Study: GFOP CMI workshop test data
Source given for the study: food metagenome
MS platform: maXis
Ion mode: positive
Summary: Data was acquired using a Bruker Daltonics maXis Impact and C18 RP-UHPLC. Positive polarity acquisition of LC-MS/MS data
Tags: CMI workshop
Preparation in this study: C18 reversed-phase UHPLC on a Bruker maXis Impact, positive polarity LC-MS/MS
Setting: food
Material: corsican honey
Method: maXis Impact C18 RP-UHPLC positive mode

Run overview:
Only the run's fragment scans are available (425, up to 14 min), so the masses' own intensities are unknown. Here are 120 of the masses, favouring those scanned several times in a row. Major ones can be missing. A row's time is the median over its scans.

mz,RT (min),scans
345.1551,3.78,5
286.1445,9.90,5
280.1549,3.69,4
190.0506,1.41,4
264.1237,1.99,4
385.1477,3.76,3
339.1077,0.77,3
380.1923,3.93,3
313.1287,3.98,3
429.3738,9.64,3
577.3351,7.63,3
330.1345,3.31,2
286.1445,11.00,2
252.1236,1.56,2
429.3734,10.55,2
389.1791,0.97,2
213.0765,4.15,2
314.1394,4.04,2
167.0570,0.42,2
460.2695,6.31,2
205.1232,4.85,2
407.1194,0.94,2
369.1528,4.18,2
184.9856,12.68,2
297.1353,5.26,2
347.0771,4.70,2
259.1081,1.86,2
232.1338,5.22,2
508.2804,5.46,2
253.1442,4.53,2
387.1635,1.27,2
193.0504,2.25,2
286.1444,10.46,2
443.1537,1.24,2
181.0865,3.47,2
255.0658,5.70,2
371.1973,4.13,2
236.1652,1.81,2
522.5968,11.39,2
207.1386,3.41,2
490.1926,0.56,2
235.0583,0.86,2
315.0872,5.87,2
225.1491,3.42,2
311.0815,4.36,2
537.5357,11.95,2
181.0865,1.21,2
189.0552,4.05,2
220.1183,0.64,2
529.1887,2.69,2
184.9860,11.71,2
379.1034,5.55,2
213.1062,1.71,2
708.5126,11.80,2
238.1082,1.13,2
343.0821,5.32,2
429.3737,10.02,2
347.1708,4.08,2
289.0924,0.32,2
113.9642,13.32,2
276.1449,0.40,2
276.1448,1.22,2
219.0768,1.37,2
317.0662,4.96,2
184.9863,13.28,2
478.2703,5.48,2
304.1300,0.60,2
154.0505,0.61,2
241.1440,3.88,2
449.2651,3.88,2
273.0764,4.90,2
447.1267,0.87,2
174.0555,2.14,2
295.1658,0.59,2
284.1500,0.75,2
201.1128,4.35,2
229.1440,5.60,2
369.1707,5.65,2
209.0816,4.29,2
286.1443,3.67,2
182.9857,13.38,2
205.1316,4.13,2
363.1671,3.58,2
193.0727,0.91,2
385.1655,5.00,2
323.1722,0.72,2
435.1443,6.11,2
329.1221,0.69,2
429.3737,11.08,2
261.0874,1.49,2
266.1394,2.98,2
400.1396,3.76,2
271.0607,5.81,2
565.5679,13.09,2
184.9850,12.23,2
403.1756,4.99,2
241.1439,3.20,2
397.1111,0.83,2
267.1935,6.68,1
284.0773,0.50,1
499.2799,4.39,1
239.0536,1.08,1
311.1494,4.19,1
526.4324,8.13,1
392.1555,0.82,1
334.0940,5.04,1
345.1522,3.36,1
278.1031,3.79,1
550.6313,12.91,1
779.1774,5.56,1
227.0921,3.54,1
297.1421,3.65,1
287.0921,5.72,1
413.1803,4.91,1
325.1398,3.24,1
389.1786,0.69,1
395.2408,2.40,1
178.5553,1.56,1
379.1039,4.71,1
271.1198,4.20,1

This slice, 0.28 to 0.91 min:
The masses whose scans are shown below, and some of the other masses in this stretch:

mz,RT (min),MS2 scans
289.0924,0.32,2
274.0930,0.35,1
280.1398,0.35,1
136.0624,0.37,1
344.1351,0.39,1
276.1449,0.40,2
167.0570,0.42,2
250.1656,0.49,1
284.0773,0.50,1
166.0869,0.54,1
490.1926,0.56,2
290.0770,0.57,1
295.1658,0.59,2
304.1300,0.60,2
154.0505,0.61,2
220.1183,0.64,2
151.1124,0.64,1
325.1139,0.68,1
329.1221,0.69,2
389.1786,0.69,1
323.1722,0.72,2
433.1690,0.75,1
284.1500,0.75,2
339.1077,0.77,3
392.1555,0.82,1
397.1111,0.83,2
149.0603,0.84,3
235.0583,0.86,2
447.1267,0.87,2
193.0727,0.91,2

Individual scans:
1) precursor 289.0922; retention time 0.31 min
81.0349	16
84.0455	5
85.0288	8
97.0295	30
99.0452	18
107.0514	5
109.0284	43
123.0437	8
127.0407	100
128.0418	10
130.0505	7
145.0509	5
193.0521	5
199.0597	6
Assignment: Composition C12H17O8+; not identified further. A better scan would help confirm this. Much of the strong signal is not assigned to this ion.

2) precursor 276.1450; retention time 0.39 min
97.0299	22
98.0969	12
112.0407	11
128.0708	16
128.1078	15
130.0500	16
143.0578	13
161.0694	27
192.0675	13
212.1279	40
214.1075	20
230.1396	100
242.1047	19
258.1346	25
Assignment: Composition C12H22NO6+; not identified further. Class: Carboxylic acids and derivatives.
Candidates for C12H23NO7 [M+H-H2O]+, with the chance of each:
  CC(C)CC(NCC(=O)C(O)C(O)C(O)CO)C(=O)O, p=0.17
  CC(C)CC(NC(C=O)C(O)C(O)C(O)CO)C(=O)O, p=0.16
  none of these, p=0.67
Peaks:
  98.0969 C6H12N+
  112.0407 C5H6NO2+
  128.0708 C6H10NO2+
  128.1078 C7H14NO+
  130.0500 C5H8NO3+
  214.1075 C10H16NO4+ (loss of C2H6O2)
  230.1396 C11H20NO4+ (loss of CH2O2)
  258.1346 C12H20NO5+ (loss of H2O)

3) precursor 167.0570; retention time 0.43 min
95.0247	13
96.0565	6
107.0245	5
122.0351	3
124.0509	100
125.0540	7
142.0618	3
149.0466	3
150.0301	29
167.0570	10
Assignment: Composition C6H7N4O2+; not identified further.
Peaks:
  95.0247 C4H3N2O+ (loss of C2H4N2O)
  96.0565 C4H6N3+ (loss of C2HNO2)
  107.0245 C5H3N2O+ (loss of CH4N2O)
  124.0509 C5H6N3O+ (loss of HNCO)
  150.0301 C6H4N3O2+ (loss of NH3)
  167.0570 C6H7N4O2+ (precursor)

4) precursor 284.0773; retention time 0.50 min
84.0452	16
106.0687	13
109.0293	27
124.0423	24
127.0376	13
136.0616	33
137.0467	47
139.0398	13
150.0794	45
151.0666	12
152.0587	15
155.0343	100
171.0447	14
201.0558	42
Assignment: Ion formula probably C12H14NO7+.
Peaks:
  84.0452 C4H6NO+
  109.0293 C6H5O2+
  136.0616 C4H10NO4+
  137.0467 C7H7NO2+•
  139.0398 C7H7O3+
  155.0343 C7H7O4+
  171.0447 C11H7O2+

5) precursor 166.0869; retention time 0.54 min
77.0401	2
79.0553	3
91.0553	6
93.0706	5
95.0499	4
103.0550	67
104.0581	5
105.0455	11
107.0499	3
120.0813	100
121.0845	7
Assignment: [M+H]+ of Phenylalanine (C9H11NO2); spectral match. NC(Cc1ccccc1)C(=O)O. (Carboxylic acids and derivatives).
Peaks:
  79.0553 C6H7+ (loss of C3H5NO2)
  91.0553 C7H7+ benzyl/tropylium
  93.0706 C7H9+ (loss of C2H3NO2)
  95.0499 C6H7O+ (loss of C3H5NO)
  103.0550 C8H7+ (loss of CH5NO2)
  120.0813 C8H10N+ phenylalanine immonium

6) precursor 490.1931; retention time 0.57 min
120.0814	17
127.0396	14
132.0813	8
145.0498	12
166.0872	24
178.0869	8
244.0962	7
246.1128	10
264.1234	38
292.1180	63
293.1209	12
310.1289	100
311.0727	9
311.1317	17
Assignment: Likely formula C21H31NO12 ([M+H]+, ion C21H32NO12+). Class: Carboxylic acids and derivatives.
Candidates for C21H31NO12 [M+H]+, with the chance of each:
  O=C(O)C(Cc1ccccc1)NCC1(O)OCC(O)C(OC2OC(CO)C(O)C(O)C2O)C1O, p=0.24
  O=C(O)C(Cc1ccccc1)NCC1(O)OC(CO)C(OC2OC(CO)C(O)C(O)C2O)C1O (in silico), p=0.06
  none of these, p=0.70
Peaks:
  120.0814 C8H10N+
  127.0396 C6H7O3+
  132.0813 C9H10N+
  145.0498 C6H9O4+
  166.0872 C9H12NO2+
  178.0869 C10H12NO2+
  246.1128 C14H16NO3+
  264.1234 C14H18NO4+
  310.1289 C15H20NO6+

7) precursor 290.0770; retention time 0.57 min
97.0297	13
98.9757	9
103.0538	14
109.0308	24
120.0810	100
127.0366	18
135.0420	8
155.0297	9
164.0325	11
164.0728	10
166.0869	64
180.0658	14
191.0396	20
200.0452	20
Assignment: Small ions: 120.0810 C8H10N+. Often a marker: 120.0810 (phenylalanine immonium); isomers are possible. No formula scored well. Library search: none.

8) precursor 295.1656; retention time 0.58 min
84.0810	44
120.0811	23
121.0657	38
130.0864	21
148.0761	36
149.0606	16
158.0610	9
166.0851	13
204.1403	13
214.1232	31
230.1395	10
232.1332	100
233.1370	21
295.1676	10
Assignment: Ion formula probably C15H23N2O4+.
Peaks:
  84.0810 C5H10N+
  120.0811 C8H10N+
  121.0657 C8H9O+
  130.0864 C6H12NO2+
  148.0761 C9H10NO+
  149.0606 C9H9O2+
  158.0610 C10H8NO+
  214.1232 C14H16NO+
  230.1395 C11H20NO4+ (loss of C4H3N)
  232.1332 C14H18NO2+ (loss of CH5NO2)
  295.1676 C15H23N2O4+ (precursor)

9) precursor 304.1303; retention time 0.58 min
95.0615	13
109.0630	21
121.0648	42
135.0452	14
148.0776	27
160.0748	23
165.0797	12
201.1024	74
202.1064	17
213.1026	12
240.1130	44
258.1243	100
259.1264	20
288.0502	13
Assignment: Likely formula C15H17N3O4 ([M+H]+, ion C15H18N3O4+).
Candidates for C15H17N3O4 [M+H]+, with the chance of each:
  COc1ccc(CC(=O)NC(Cc2cnc[nH]2)C(=O)O)cc1, p=0.17
  none of these, p=0.83
Peaks:
  95.0615 C5H7N2+
  109.0630 C5H7N3+•
  121.0648 C8H9O+
  135.0452 C8H7O2+
  165.0797 C9H11NO2+•
  201.1024 C12H13N2O+
  213.1026 C13H13N2O+ (loss of C2H5NO3)
  258.1243 C14H16N3O2+ (loss of CH2O2)

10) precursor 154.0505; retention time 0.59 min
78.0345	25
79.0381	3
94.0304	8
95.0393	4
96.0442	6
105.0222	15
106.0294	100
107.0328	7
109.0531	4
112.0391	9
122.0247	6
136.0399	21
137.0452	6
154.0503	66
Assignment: Likely formula C7H7NO3 ([M+H]+, ion C7H8NO3+).
Peaks:
  78.0345 C5H4N+ (loss of C2H4O3)
  96.0442 C5H6NO+ (loss of C2H2O2)
  106.0294 C6H4NO+ (loss of CH4O2)
  112.0391 C5H6NO2+ (loss of C2H2O)
  122.0247 C6H4NO2+ (loss of CH4O)
  136.0399 C7H6NO2+ (loss of H2O)
  154.0503 C7H8NO3+ (precursor)

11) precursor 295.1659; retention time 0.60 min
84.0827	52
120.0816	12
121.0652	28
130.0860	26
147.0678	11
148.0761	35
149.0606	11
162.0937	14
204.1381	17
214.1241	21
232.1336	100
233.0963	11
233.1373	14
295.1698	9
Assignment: Ion formula probably C15H23N2O4+.
Peaks:
  120.0816 C8H10N+
  121.0652 C8H9O+
  130.0860 C6H12NO2+
  147.0678 C9H9NO+•
  148.0761 C9H10NO+
  149.0606 C9H9O2+
  214.1241 C14H16NO+
  232.1336 C14H18NO2+ (loss of CH5NO2)
  295.1698 C15H23N2O4+ (precursor)

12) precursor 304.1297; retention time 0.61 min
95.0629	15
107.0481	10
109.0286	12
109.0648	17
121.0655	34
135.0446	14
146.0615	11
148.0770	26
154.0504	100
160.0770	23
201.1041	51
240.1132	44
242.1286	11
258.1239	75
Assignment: Likely formula C15H17N3O4 ([M+H]+, ion C15H18N3O4+).
Candidates for C15H17N3O4 [M+H]+, with the chance of each:
  COc1ccc(CC(=O)NC(Cc2cnc[nH]2)C(=O)O)cc1, p=0.17
  none of these, p=0.83
Peaks:
  107.0481 C5H5N3+•
  109.0286 C6H5O2+
  109.0648 C7H9O+
  121.0655 C8H9O+
  135.0446 C8H7O2+
  146.0615 C9H8NO+
  148.0770 C9H10NO+
  154.0504 C7H8NO3+
  160.0770 C10H10NO+
  201.1041 C12H13N2O+
  240.1132 C14H14N3O+ (loss of CH2O2 + H2O)
  258.1239 C14H16N3O2+ (loss of CH2O2)

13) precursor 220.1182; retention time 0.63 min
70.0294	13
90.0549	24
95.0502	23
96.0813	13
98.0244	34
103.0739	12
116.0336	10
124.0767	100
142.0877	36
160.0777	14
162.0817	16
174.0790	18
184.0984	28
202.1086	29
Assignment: Best structure, with high confidence: pantothenic acid, CC(C)(CO)C(O)C(=O)NCCC(=O)O (C9H17NO5, [M+H]+). Class: Organooxygen compounds.
Candidates for C9H17NO5 [M+H]+, with the chance of each:
  pantothenic acid, CC(C)(CO)C(O)C(=O)NCCC(=O)O, p=0.92
  none of these, p=0.08
Peaks:
  70.0294 C3H4NO+
  90.0549 C3H8NO2+
  95.0502 C6H7O+
  96.0813 C6H10N+
  98.0244 C4H4NO2+
  124.0767 C7H10NO+
  142.0877 C7H12NO2+ (loss of C2H6O3)
  184.0984 C9H14NO3+ (loss of 2 H2O)
  202.1086 C9H16NO4+ (loss of H2O)

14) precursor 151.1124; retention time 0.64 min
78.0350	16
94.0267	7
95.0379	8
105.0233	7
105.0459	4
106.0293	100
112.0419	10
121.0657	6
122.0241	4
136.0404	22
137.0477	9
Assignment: Ion formula probably C10H15O+. Much of the strong signal is not assigned to this ion.

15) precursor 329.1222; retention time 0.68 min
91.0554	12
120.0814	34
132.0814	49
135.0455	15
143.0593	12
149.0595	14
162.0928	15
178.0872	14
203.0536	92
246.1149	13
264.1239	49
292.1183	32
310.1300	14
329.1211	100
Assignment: Neutral losses: C6H12O6 to 149.0595. Small ions: 132.0814 C9H10N+, 120.0814 C8H10N+. Often a marker: 120.0814 (phenylalanine immonium); isomers are possible. No formula scored well. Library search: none.

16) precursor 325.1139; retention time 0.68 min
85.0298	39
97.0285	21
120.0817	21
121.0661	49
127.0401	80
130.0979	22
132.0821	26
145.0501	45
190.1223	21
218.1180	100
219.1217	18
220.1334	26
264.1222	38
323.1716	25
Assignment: Neutral losses: C6H12O6 to 145.0501. Small ions: 145.0501 C6H9O4+, 130.0979 C5H12N3O+, 127.0401 C6H7O3+, 120.0817 C8H10N+, 97.0285 C5H5O2+. Often a marker: 120.0817 (phenylalanine immonium); isomers are possible. No formula scored well. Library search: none.

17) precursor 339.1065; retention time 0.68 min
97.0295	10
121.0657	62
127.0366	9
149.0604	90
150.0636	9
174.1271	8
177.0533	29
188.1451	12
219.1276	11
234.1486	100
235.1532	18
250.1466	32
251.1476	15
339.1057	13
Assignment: Neutral losses: C6H10O5 to 177.0533. Small ions: 121.0657 C8H9O+. No formula scored well. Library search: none.

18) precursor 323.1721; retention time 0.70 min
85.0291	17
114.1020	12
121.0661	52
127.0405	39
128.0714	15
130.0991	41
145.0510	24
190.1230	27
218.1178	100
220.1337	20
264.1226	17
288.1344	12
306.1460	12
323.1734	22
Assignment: Neutral losses: NH3 to 306.1460, H2O + NH3 to 288.1344. Small ions: 128.0714 C6H10NO2+, 85.0291 C4H5O2+. No formula scored well. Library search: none.

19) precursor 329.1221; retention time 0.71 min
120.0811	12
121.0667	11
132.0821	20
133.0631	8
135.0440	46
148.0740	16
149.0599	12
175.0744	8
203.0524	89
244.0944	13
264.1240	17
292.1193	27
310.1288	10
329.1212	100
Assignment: Small ions: 120.0811 C8H10N+. No formula scored well. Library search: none.

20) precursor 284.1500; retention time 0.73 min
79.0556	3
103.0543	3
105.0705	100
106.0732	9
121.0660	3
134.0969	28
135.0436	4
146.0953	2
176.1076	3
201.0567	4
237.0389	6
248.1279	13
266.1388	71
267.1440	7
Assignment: Likely formula C14H21NO5 ([M+H]+, ion C14H22NO5+).
Candidates for C14H21NO5 [M+H]+, with the chance of each:
  3,4,5,6-tetrahydroxy-2-(2-phenylethylamino)hexanal, O=CC(NCCc1ccccc1)C(O)C(O)C(O)CO, p=0.14
  OCC1OC(O)(CNCCc2ccccc2)C(O)C1O (in silico), p=0.05
  OC1COC(O)(CNCCc2ccccc2)C(O)C1O (in silico), p=0.05
  OCC1(O)OC(CNCCc2ccccc2)C(O)C1O, p=0.03
  none of these, p=0.73
Peaks:
  105.0705 C8H9+
  134.0969 C9H12N+
  266.1388 C14H20NO4+ (loss of H2O)

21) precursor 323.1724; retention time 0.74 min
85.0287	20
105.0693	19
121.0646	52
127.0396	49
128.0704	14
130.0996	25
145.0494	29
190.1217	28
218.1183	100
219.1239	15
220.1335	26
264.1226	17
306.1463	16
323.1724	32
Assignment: Formula only (level 4): C15H22N4O4, [M+H]+.
Peaks:
  85.0287 C4H5O2+
  121.0646 C8H9O+
  127.0396 C6H7O3+
  128.0704 C6H10NO2+
  145.0494 C6H9O4+
  218.1183 C13H16NO2+
  220.1335 C13H18NO2+
  264.1226 C12H16N4O3+•
  306.1463 C15H20N3O4+ (loss of NH3)
  323.1724 C15H23N4O4+ (precursor)

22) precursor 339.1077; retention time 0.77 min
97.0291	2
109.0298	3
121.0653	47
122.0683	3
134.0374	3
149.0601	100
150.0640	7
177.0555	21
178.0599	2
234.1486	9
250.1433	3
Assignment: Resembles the [M+H-H2O]+ spectrum of Glucopyranose, 1-O-[(2E)-3-(2-hydroxyphenyl)-1-oxo-2-propen-1-yl]- (O=C(C=Cc1ccccc1O)OC1OC(CO)C(O)C(O)C1O, m/z 309.0969); the precursor differs by +CH2O. Ion formula C16H19O8+. The scaffold is a hypothesis.
Peaks:
  97.0291 C5H5O2+
  109.0298 C6H5O2+
  121.0653 C8H9O+
  149.0601 C9H9O2+
  177.0555 C10H9O3+

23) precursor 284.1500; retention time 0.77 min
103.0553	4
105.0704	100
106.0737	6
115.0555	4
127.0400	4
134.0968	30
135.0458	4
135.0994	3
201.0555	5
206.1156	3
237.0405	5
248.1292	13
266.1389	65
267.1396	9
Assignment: Likely formula C14H21NO5 ([M+H]+, ion C14H22NO5+).
Candidates for C14H21NO5 [M+H]+, with the chance of each:
  3,4,5,6-tetrahydroxy-2-(2-phenylethylamino)hexanal, O=CC(NCCc1ccccc1)C(O)C(O)C(O)CO, p=0.14
  OCC1OC(O)(CNCCc2ccccc2)C(O)C1O (in silico), p=0.05
  OC1COC(O)(CNCCc2ccccc2)C(O)C1O (in silico), p=0.05
  OCC1(O)OC(CNCCc2ccccc2)C(O)C1O, p=0.03
  none of these, p=0.73
Peaks:
  103.0553 C8H7+
  105.0704 C8H9+
  115.0555 C9H7+
  134.0968 C9H12N+
  248.1292 C14H18NO3+ (loss of 2 H2O)
  266.1389 C14H20NO4+ (loss of H2O)

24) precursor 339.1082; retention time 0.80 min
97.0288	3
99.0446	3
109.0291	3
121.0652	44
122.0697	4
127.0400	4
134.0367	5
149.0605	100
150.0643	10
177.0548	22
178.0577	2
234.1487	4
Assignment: Composition C16H19O8+; not identified further.
Peaks:
  121.0652 C8H9O+
  149.0605 C9H9O2+
  177.0548 C10H9O3+

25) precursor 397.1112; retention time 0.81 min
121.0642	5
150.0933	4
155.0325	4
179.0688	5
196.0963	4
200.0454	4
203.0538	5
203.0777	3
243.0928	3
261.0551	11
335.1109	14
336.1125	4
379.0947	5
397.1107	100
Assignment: Composition C16H22NaO10+; not identified further. A better scan would help confirm this.

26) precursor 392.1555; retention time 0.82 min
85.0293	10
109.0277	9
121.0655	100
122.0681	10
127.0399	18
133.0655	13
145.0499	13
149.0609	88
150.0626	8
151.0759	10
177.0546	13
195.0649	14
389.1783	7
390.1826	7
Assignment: Formula C16H22O10, ion [M+NH4]+. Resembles Geniposidic acid (O=C(O)C1=COC(OC2OC(CO)C(O)C(O)C2O)C2C(CO)=CCC12) but not peak for peak; possibly an isomer. Class: Lipids and lipid-like molecules / Prenol lipids.
Peaks:
  85.0293 C4H5O2+
  121.0655 C8H9O+
  149.0609 C9H9O2+
  177.0546 C10H9O3+

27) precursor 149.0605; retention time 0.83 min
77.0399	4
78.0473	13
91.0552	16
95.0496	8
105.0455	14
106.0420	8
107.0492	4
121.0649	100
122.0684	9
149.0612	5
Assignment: Ion formula probably C9H9O2+.
Peaks:
  78.0473 C6H6+•
  91.0552 C7H7+ (loss of C2H2O2)
  95.0496 C6H7O+ (loss of C3H2O)
  121.0649 C8H9O+ (loss of CO)
  149.0612 C9H9O2+ (precursor)

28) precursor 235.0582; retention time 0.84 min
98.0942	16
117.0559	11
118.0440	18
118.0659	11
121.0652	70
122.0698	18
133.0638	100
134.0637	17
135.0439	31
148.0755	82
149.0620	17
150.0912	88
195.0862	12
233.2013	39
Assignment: Small ions: 121.0652 C8H9O+. No formula scored well. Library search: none.

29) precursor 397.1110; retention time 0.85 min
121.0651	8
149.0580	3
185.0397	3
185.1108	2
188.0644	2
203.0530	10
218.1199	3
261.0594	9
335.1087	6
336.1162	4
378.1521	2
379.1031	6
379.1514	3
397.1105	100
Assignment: Elutes with scan 26, and the two masses fit one molecule, C16H22O10, as [M+NH4]+ there and [M+Na]+ here. The ion is then C16H22NaO10+.
Peaks:
  121.0651 C8H9O+
  149.0580 C7H10NaO2+
  203.0530 C6H12NaO6+
  261.0594 C8H14NaO8+
  379.1031 C16H20NaO9+ (loss of H2O)
  397.1105 C16H22NaO10+ (precursor)

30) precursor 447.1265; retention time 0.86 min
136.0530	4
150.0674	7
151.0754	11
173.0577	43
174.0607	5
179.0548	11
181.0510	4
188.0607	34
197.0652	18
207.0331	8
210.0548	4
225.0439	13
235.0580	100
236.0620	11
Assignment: Ion formula probably C20H24NaO10+.
Peaks:
  151.0754 C9H11O2+
  173.0577 C9H10NaO2+
  181.0510 C9H9O4+
  235.0580 C10H12NaO5+

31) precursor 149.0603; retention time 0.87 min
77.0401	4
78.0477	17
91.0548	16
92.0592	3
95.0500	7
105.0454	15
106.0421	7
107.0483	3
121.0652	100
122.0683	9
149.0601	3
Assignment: Ion formula probably C9H9O2+.
Peaks:
  78.0477 C6H6+•
  91.0548 C7H7+ (loss of C2H2O2)
  95.0500 C6H7O+ (loss of C3H2O)
  121.0652 C8H9O+ (loss of CO)
  149.0601 C9H9O2+ (precursor)

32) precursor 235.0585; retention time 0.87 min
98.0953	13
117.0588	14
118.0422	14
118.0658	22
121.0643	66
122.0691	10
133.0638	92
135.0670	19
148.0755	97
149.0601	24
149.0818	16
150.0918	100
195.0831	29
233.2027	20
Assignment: Small ions: 135.0670 C6H7N4+. No formula scored well. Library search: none.

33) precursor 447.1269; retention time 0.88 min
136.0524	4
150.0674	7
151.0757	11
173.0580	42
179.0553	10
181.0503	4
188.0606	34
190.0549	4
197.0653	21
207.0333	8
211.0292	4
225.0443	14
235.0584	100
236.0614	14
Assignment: Ion formula probably C20H24NaO10+.
Peaks:
  151.0757 C9H11O2+
  173.0580 C9H10NaO2+
  179.0553 C6H11O6+
  181.0503 C9H9O4+
  235.0584 C10H12NaO5+

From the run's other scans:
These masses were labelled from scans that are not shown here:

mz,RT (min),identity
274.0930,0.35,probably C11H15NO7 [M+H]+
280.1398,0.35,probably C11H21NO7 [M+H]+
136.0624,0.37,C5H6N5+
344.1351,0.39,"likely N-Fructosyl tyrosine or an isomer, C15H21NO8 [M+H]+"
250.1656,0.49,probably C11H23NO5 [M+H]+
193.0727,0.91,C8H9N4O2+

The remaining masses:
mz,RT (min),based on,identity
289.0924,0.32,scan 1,probably C12H17O8+ (the spectrum may be mixed)
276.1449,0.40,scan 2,C12H22NO6+
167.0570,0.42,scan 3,C6H7N4O2+
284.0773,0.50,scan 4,tentatively C12H14NO7+
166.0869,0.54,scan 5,"putatively Phenylalanine, C9H11NO2 [M+H]+"
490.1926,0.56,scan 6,probably C21H31NO12 [M+H]+
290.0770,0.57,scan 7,no label
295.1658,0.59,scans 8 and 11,tentatively C15H23N2O4+
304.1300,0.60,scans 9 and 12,probably C15H17N3O4 [M+H]+
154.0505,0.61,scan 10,probably C7H7NO3 [M+H]+
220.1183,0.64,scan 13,"pantothenic acid, C9H17NO5 [M+H]+"
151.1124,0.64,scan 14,tentatively C10H15O+ (the spectrum may be mixed)
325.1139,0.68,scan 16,no label
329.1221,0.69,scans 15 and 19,no label
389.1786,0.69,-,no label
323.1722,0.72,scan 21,probably C15H22N4O4 [M+H]+
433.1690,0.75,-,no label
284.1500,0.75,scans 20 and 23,probably C14H21NO5 [M+H]+
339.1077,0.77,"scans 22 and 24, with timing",probably [M+H-2H2O]+ of the molecule that gives 392.1555 (tentatively Geniposidic acid or an isomer)
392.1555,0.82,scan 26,"tentatively Geniposidic acid or an isomer, C16H22O10 [M+NH4]+"
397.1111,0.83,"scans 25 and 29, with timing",probably [M+Na]+ of the molecule that gives 392.1555 (tentatively Geniposidic acid or an isomer)
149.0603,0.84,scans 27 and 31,tentatively C9H9O2+
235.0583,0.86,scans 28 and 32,no label
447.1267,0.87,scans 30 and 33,tentatively C20H24NaO10+

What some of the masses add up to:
- At 0.82 min, 3 masses probably come from one molecule, tentatively Geniposidic acid or an isomer (C16H22O10): 392.1555 [M+NH4]+, 397.1111 [M+Na]+ and 339.1077 [M+H-2H2O]+.